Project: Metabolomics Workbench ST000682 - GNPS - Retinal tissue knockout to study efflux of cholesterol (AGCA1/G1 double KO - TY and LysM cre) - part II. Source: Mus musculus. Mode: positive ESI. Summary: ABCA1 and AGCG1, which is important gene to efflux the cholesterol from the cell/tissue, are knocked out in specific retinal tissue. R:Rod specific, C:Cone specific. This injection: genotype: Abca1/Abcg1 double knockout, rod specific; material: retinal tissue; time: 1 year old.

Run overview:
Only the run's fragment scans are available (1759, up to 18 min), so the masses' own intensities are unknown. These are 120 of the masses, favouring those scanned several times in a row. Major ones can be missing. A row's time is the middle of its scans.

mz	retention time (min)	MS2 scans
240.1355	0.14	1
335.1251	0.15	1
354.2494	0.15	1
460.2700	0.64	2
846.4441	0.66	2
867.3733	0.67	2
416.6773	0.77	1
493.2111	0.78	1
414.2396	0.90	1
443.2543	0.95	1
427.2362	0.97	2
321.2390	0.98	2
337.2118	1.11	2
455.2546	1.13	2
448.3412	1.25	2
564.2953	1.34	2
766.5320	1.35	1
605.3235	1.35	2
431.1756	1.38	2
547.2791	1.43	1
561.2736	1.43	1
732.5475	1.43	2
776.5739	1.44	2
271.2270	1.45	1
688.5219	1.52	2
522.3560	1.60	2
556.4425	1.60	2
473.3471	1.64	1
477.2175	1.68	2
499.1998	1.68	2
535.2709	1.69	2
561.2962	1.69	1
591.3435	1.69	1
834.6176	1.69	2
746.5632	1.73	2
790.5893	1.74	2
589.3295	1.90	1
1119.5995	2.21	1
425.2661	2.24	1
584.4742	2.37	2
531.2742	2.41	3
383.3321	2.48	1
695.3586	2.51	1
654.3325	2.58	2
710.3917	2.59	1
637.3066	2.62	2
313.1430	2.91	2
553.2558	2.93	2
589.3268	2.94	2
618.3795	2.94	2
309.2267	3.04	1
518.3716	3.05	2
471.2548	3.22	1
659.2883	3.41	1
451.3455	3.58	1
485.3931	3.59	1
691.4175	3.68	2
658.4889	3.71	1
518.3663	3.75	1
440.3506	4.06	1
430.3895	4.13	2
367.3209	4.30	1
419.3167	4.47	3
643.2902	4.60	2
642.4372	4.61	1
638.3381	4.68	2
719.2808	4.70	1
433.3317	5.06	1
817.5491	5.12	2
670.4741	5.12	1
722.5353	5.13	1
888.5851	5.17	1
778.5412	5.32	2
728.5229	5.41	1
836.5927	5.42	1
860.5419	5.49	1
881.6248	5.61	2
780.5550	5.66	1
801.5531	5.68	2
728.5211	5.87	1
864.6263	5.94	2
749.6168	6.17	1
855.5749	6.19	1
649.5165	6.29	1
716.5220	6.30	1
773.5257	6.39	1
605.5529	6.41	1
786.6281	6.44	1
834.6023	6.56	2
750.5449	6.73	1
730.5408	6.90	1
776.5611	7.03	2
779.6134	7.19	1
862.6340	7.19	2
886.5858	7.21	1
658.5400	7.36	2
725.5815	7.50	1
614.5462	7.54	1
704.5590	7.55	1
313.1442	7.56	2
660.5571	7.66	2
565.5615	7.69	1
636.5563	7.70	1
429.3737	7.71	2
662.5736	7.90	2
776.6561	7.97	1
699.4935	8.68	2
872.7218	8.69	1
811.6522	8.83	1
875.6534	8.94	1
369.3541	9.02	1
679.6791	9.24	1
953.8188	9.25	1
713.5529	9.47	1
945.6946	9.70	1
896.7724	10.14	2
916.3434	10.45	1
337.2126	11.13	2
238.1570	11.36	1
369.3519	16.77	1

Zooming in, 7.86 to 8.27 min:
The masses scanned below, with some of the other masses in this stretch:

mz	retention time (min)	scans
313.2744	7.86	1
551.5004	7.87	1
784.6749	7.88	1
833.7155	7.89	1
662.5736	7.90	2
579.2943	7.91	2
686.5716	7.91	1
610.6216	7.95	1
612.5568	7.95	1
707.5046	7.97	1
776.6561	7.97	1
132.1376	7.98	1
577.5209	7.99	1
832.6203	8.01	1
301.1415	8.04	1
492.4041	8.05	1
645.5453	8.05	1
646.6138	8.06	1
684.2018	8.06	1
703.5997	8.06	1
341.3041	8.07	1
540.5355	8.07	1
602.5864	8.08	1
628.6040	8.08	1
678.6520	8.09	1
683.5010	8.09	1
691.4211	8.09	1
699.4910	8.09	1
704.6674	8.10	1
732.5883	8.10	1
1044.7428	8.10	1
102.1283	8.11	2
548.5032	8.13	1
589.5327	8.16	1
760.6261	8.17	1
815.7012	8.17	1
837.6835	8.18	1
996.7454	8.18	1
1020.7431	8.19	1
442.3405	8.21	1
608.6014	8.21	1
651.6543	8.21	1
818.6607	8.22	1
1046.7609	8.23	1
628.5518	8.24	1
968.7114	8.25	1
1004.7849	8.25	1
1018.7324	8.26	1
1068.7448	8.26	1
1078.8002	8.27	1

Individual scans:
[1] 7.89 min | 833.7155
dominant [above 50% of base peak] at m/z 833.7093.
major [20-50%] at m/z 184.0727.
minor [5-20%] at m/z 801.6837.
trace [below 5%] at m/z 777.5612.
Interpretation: Best ion formula, uncertain: C47H98N2O7P+. A better scan would help confirm this. Confidence 0.77.
Peaks:
833.7093 C47H98N2O7P+ (precursor)
801.6837 C46H94N2O6P+

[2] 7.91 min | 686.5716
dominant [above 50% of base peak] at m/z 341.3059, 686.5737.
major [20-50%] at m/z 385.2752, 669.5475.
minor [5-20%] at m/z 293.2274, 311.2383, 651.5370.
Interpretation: The fragments point to diacylglycerol: DG 18:0_22:6, C43H72O5, [M+NH4]+.
Peaks:
686.5737 C43H76NO5+ (precursor)
669.5475 C43H73O5+
651.5370 C43H71O4+
385.2752 C25H37O3+
341.3059 C21H41O3+
311.2383 C22H31O+
293.2274 C22H29+

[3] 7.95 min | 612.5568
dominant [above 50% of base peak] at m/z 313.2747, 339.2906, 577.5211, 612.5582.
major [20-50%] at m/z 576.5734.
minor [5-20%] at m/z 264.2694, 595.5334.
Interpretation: Lipid: DG 16:0_18:1 (C37H70O5, [M+NH4]+).
Peaks:
612.5582 C37H74NO5+ (precursor)
595.5334 C37H71O5+
577.5211 C37H69O4+
339.2906 C21H39O3+
313.2747 C19H37O3+
264.2694 C18H34N+

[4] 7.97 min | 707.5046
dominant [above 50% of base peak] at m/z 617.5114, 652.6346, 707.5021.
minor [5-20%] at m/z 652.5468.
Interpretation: Best ion formula, uncertain: C43H72KO5+. This ion alone may not settle the call.

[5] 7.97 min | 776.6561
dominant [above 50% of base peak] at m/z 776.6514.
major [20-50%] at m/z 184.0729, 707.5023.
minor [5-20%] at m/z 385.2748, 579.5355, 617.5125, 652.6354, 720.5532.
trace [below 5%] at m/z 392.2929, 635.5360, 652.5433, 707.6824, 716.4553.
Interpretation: [M+H]+ of PC O-36:0, C44H90NO7P (rule-based lipid annotation).
Peaks:
776.6514 C44H91NO7P+ (precursor)
635.5360 C36H76O6P+
579.5355 C37H71O4+
392.2929 C20H43NO4P+
385.2748 C25H37O3+
184.0729 C5H15NO4P+

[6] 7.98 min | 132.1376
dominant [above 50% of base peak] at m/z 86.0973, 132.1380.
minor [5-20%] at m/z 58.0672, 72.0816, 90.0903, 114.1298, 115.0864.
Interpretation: Ion C7H18NO+, likely [M+H]+ of C7H17NO; structure open. Confidence 0.92. Likely class: Organonitrogen compounds.
Peaks:
132.1380 C7H18NO+ (precursor)
86.0973 C5H12N+
72.0816 C4H10N+

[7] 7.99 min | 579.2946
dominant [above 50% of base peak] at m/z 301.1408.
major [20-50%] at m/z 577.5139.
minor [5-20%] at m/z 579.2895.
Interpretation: The ion is C32H44NaO8+. A better scan would help confirm this. Confidence 0.96.
Peaks:
579.2895 C32H44NaO8+ (precursor)
301.1408 C16H22NaO4+

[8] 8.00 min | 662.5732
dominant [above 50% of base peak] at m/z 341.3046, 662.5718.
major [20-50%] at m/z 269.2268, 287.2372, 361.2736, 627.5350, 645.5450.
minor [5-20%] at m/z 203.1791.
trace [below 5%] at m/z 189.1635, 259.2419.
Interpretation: [M+NH4]+ of DG 18:0_20:4, C41H72O5 (rule-based lipid annotation).
Peaks:
662.5718 C41H76NO5+ (precursor)
645.5450 C41H73O5+
627.5350 C41H71O4+
361.2736 C23H37O3+
341.3046 C21H41O3+
287.2372 C20H31O+
269.2268 C20H29+
259.2419 C19H31+
203.1791 C15H23+
189.1635 C14H21+

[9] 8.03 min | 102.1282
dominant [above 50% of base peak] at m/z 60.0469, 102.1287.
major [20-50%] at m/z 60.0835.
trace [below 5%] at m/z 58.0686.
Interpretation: Best ion formula, uncertain: C6H16N+.

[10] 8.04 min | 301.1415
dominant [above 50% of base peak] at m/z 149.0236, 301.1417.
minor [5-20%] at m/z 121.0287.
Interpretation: [M+Na]+ of C16H22O4; a weak lead is Dibutyl phthalate, CCCCOC(=O)c1ccccc1C(=O)OCCCC or something close to it. A better scan would help confirm this. Confidence 0.63.
Peaks:
301.1417 C16H22NaO4+ (precursor)
149.0236 C8H5O3+
121.0287 C7H5O2+

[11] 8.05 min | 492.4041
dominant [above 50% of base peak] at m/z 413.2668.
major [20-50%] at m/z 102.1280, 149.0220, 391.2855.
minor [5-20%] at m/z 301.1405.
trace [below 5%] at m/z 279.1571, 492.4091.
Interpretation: Best ion formula, uncertain: C30H54NO4+. A better scan would help confirm this. Much of the strong signal is not assigned to this ion.

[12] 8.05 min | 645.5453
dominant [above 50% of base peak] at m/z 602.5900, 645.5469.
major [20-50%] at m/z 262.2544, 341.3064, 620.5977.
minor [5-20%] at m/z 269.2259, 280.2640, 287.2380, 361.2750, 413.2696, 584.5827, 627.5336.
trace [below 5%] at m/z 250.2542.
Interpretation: Best ion formula, uncertain: C41H73O5+. Much of the strong signal is not assigned to this ion.

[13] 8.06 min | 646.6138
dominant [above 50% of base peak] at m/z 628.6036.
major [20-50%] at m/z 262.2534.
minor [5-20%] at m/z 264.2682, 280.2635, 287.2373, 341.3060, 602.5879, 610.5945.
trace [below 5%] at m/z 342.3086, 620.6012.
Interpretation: The ion is C42H80NO3+. Confidence 0.99. Likely class: Sphingolipids.
Peaks:
628.6036 C42H78NO2+
620.6012 C40H78NO3+
610.5945 C42H76NO+
602.5879 C40H76NO2+
341.3060 C21H41O3+
287.2373 C20H31O+
280.2635 C18H34NO+
264.2682 C18H34N+
262.2534 C18H32N+

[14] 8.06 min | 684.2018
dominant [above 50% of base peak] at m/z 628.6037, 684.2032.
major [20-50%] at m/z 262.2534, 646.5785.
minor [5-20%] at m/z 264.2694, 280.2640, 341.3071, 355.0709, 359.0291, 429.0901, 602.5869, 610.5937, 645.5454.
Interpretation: Reads as siloxane background ion. A better scan would help confirm this. Confidence 0.93.

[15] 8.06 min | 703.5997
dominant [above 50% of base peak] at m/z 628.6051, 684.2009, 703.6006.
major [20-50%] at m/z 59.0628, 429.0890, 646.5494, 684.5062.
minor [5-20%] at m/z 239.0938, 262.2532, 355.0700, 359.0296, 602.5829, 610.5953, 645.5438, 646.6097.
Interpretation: The ion is C43H79N2O5+. This ion alone may not settle the call.

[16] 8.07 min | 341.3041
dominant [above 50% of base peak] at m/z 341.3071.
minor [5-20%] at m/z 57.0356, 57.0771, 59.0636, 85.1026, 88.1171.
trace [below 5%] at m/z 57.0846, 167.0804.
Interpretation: Best ion formula, uncertain: C21H41O3+. A better scan would help confirm this.

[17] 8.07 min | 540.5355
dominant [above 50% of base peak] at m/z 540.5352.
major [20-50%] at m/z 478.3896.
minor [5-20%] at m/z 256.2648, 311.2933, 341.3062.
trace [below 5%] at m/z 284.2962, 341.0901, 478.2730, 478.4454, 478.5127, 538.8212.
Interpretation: Best ion formula, uncertain: C34H70NO3+.

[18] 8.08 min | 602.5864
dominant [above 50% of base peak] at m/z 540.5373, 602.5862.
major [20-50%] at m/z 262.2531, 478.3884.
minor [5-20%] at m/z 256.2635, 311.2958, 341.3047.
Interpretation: Best ion formula, uncertain: C40H76NO2+. A better scan would help confirm this. Much of the strong signal is not assigned to this ion.

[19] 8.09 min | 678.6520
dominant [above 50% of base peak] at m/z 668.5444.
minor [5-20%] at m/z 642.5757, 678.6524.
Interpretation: Reads as inorganic or metal-containing ion. Confidence 0.80.

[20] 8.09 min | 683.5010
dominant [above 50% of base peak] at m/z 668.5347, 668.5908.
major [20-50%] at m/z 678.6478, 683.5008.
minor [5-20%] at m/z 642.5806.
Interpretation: Reads as inorganic or metal-containing ion. Confidence 0.80.

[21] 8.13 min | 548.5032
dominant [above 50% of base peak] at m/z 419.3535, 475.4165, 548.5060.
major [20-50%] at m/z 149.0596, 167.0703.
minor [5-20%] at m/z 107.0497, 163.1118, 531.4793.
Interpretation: Likely Irganox 1076, CCCCCCCCCCCCCCCCCCOC(=O)CCc1cc(C(C)(C)C)c(O)c(C(C)(C)C)c1 or a close isomer (C35H62O3, [M+NH4]+). Confidence 0.77. Likely class: Fatty Acyls.
Peaks:
548.5060 C35H66NO3+ (precursor)
531.4793 C35H63O3+
475.4165 C31H55O3+
419.3535 C27H47O3+
167.0703 C9H11O3+
163.1118 C11H15O+
149.0596 C9H9O2+
107.0497 C7H7O+

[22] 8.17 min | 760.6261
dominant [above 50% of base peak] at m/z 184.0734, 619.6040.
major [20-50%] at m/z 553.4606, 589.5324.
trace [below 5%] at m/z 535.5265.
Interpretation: The ion is C43H87NO7P+. Confidence 0.99. Likely class: Glycerophospholipids.
Peaks:
619.6040 C41H79O3+
589.5324 C35H74O4P+
553.4606 C30H66O6P+
184.0734 C5H15NO4P+

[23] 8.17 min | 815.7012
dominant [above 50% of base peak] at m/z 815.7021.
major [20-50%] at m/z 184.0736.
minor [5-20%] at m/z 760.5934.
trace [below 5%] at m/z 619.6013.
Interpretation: Level 3: SM 42:1;O2 | C47H95N2O6P | [M+H]+.
Peaks:
815.7021 C47H96N2O6P+ (precursor)
619.6013 C41H79O3+
184.0736 C5H15NO4P+

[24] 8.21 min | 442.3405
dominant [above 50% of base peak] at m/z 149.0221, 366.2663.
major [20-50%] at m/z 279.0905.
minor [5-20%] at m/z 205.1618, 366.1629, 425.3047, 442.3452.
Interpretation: Ranked ion formulas (unconfirmed): C23H50NNaO3P+ 0.09.

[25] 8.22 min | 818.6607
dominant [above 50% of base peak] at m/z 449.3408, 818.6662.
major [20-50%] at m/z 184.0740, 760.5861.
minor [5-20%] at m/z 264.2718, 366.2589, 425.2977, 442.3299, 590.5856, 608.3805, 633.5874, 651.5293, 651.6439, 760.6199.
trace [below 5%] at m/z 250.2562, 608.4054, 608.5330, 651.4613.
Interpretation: Lipid: PC 38:0 (C46H92NO8P, [M+H]+). Only the total of carbons and double bonds is known.
Peaks:
818.6662 C46H93NO8P+ (precursor)
760.6199 C43H87NO7P+
760.5861 C42H83NO8P+
590.5856 C39H76NO2+
442.3299 C21H49NO6P+
184.0740 C5H15NO4P+

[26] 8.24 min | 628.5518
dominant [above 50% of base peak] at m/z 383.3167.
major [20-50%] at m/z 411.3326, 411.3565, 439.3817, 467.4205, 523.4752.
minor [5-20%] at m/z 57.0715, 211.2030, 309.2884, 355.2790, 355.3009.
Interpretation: Lipid: TG 34:0 (C37H70O6, [M+NH4]+). Sum composition; the individual chains are not resolved.
Peaks:
523.4752 C33H63O4+
383.3167 C23H43O4+

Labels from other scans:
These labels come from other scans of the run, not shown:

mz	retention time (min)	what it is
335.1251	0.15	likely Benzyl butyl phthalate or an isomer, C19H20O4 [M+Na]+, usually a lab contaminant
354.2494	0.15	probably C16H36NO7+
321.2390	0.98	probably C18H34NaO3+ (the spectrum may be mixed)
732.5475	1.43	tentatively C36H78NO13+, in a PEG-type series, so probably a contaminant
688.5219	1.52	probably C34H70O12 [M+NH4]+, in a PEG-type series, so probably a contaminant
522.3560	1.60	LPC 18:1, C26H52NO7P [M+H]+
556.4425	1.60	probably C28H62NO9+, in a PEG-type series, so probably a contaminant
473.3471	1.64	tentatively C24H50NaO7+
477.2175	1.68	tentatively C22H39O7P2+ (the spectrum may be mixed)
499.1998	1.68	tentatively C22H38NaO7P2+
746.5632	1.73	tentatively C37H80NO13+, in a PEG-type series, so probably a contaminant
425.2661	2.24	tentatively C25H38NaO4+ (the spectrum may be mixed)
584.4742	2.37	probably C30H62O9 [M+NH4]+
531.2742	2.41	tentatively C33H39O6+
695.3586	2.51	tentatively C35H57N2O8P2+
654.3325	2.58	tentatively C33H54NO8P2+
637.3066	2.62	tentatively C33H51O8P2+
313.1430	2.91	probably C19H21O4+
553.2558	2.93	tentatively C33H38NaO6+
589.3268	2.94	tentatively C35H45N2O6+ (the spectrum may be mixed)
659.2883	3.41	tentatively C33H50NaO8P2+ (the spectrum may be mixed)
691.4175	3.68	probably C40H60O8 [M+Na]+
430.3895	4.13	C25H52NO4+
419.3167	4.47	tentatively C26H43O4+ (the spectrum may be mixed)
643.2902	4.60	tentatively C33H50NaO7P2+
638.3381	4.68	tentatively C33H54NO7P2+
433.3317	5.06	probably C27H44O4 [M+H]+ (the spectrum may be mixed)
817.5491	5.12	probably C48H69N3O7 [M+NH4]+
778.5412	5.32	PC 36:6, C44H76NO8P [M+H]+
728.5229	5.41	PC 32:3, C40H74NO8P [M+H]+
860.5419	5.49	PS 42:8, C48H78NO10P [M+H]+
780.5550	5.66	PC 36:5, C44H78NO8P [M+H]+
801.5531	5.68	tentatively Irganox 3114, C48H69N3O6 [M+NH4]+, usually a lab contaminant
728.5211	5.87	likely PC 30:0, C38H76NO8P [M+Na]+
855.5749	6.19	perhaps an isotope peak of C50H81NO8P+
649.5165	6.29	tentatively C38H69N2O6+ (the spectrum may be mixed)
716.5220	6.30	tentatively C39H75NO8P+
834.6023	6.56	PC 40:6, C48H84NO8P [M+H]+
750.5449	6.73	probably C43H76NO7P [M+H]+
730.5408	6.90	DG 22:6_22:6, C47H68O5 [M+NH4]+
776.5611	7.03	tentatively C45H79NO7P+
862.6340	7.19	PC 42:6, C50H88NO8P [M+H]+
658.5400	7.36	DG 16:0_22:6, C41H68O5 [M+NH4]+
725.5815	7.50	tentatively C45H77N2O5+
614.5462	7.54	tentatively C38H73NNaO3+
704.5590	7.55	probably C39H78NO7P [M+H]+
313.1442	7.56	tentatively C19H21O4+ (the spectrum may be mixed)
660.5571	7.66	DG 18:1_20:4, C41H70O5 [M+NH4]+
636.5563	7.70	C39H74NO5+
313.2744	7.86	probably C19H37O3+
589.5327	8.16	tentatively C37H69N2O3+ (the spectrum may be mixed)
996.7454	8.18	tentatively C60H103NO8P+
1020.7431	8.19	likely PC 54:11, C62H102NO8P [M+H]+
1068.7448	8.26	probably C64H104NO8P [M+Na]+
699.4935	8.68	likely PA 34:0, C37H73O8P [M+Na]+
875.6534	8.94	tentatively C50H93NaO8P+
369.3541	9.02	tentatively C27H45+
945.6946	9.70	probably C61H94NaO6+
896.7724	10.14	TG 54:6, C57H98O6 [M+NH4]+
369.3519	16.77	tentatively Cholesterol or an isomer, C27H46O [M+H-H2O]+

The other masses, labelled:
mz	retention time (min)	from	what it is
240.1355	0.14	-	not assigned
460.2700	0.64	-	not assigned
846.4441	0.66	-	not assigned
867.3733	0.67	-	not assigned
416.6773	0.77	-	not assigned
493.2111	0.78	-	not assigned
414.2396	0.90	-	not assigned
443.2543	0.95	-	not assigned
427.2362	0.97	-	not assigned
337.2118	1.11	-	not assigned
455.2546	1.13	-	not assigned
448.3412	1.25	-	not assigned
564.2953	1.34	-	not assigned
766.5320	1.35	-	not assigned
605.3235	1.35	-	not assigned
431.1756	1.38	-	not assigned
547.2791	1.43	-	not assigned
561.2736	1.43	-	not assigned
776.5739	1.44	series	probably a PEG-type polymer or detergent, in a series 44.026 Da apart in neutral mass
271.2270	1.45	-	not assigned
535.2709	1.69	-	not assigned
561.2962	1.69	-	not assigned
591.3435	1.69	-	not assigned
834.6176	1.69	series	probably a PEG-type polymer or detergent, in a series 44.026 Da apart in neutral mass
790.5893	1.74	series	probably a PEG-type polymer or detergent, in a series 44.026 Da apart in neutral mass
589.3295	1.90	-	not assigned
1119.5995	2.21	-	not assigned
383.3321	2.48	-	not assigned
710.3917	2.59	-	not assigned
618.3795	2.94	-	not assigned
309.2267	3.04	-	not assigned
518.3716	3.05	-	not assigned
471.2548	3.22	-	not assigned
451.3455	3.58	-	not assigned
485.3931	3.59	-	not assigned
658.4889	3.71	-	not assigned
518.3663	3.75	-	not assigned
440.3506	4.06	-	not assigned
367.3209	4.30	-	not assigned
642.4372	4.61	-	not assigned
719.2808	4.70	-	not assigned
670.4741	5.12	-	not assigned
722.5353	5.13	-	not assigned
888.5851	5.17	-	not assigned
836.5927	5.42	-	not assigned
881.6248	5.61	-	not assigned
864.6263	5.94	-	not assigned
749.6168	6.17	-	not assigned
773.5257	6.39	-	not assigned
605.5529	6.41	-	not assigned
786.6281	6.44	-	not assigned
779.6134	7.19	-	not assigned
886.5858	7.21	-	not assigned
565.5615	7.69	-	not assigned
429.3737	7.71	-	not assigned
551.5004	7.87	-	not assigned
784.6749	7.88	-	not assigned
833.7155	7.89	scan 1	tentatively C47H98N2O7P+
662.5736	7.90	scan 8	DG 18:0_20:4, C41H72O5 [M+NH4]+
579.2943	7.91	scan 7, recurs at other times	probably C32H44NaO8+ (perhaps background, or a peak's tail)
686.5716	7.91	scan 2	DG 18:0_22:6, C43H72O5 [M+NH4]+
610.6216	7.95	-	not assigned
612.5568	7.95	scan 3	DG 16:0_18:1, C37H70O5 [M+NH4]+
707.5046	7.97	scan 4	tentatively C43H72KO5+
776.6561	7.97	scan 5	PC O-36:0, C44H90NO7P [M+H]+
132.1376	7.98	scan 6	probably C7H17NO [M+H]+
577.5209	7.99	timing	probably [M+H-H2O]+ of the molecule that gives 612.5568 (DG 16:0_18:1)
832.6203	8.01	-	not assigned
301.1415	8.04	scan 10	tentatively Dibutyl phthalate or an isomer, C16H22O4 [M+Na]+, usually a lab contaminant
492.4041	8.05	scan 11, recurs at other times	tentatively C30H54NO4+ (the spectrum may be mixed) (perhaps background, or a peak's tail)
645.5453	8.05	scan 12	tentatively C41H73O5+ (the spectrum may be mixed)
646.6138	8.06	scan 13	C42H80NO3+
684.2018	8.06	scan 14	probably a siloxane background ion
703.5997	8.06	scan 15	probably C43H79N2O5+
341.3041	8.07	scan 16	tentatively C21H41O3+
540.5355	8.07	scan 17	tentatively C34H70NO3+
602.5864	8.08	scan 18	tentatively C40H76NO2+ (the spectrum may be mixed)
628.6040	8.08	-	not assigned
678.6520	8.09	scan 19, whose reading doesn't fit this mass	not assigned
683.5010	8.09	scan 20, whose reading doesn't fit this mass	not assigned
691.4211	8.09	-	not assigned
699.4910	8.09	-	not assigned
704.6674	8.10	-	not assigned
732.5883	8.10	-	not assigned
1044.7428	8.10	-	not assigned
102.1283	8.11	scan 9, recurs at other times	tentatively C6H16N+ (perhaps background, or a peak's tail)
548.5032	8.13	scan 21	likely Irganox 1076 or an isomer, C35H62O3 [M+NH4]+, usually a lab contaminant
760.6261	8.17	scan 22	C43H87NO7P+
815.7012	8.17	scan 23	SM 42:1;O2, C47H95N2O6P [M+H]+
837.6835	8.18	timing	probably [M+Na]+ of the molecule that gives 815.7012 (SM 42:1;O2)
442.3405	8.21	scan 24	not assigned
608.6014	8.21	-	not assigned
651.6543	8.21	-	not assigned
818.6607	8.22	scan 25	PC 38:0, C46H92NO8P [M+H]+
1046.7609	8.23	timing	probably [M+H]+ of the molecule that gives 1068.7448 (C64H104NO8P)
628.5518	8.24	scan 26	TG 34:0, C37H70O6 [M+NH4]+
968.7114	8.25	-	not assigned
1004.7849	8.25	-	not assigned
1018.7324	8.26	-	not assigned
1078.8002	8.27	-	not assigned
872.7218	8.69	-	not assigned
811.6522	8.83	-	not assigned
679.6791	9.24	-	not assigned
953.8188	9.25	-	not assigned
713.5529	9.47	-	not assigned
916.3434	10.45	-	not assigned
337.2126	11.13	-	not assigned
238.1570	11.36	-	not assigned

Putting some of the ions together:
- At 7.95 min, 2 masses probably come from one molecule, DG 16:0_18:1 (C37H70O5): 612.5568 [M+NH4]+ and 577.5209 [M+H-H2O]+.
- At 8.17 min, 2 masses probably come from one molecule, SM 42:1;O2 (C47H95N2O6P): 815.7012 [M+H]+ and 837.6835 [M+Na]+.
- At 8.26 min, 2 masses probably come from one molecule, C64H104NO8P: 1068.7448 [M+Na]+ and 1046.7609 [M+H]+.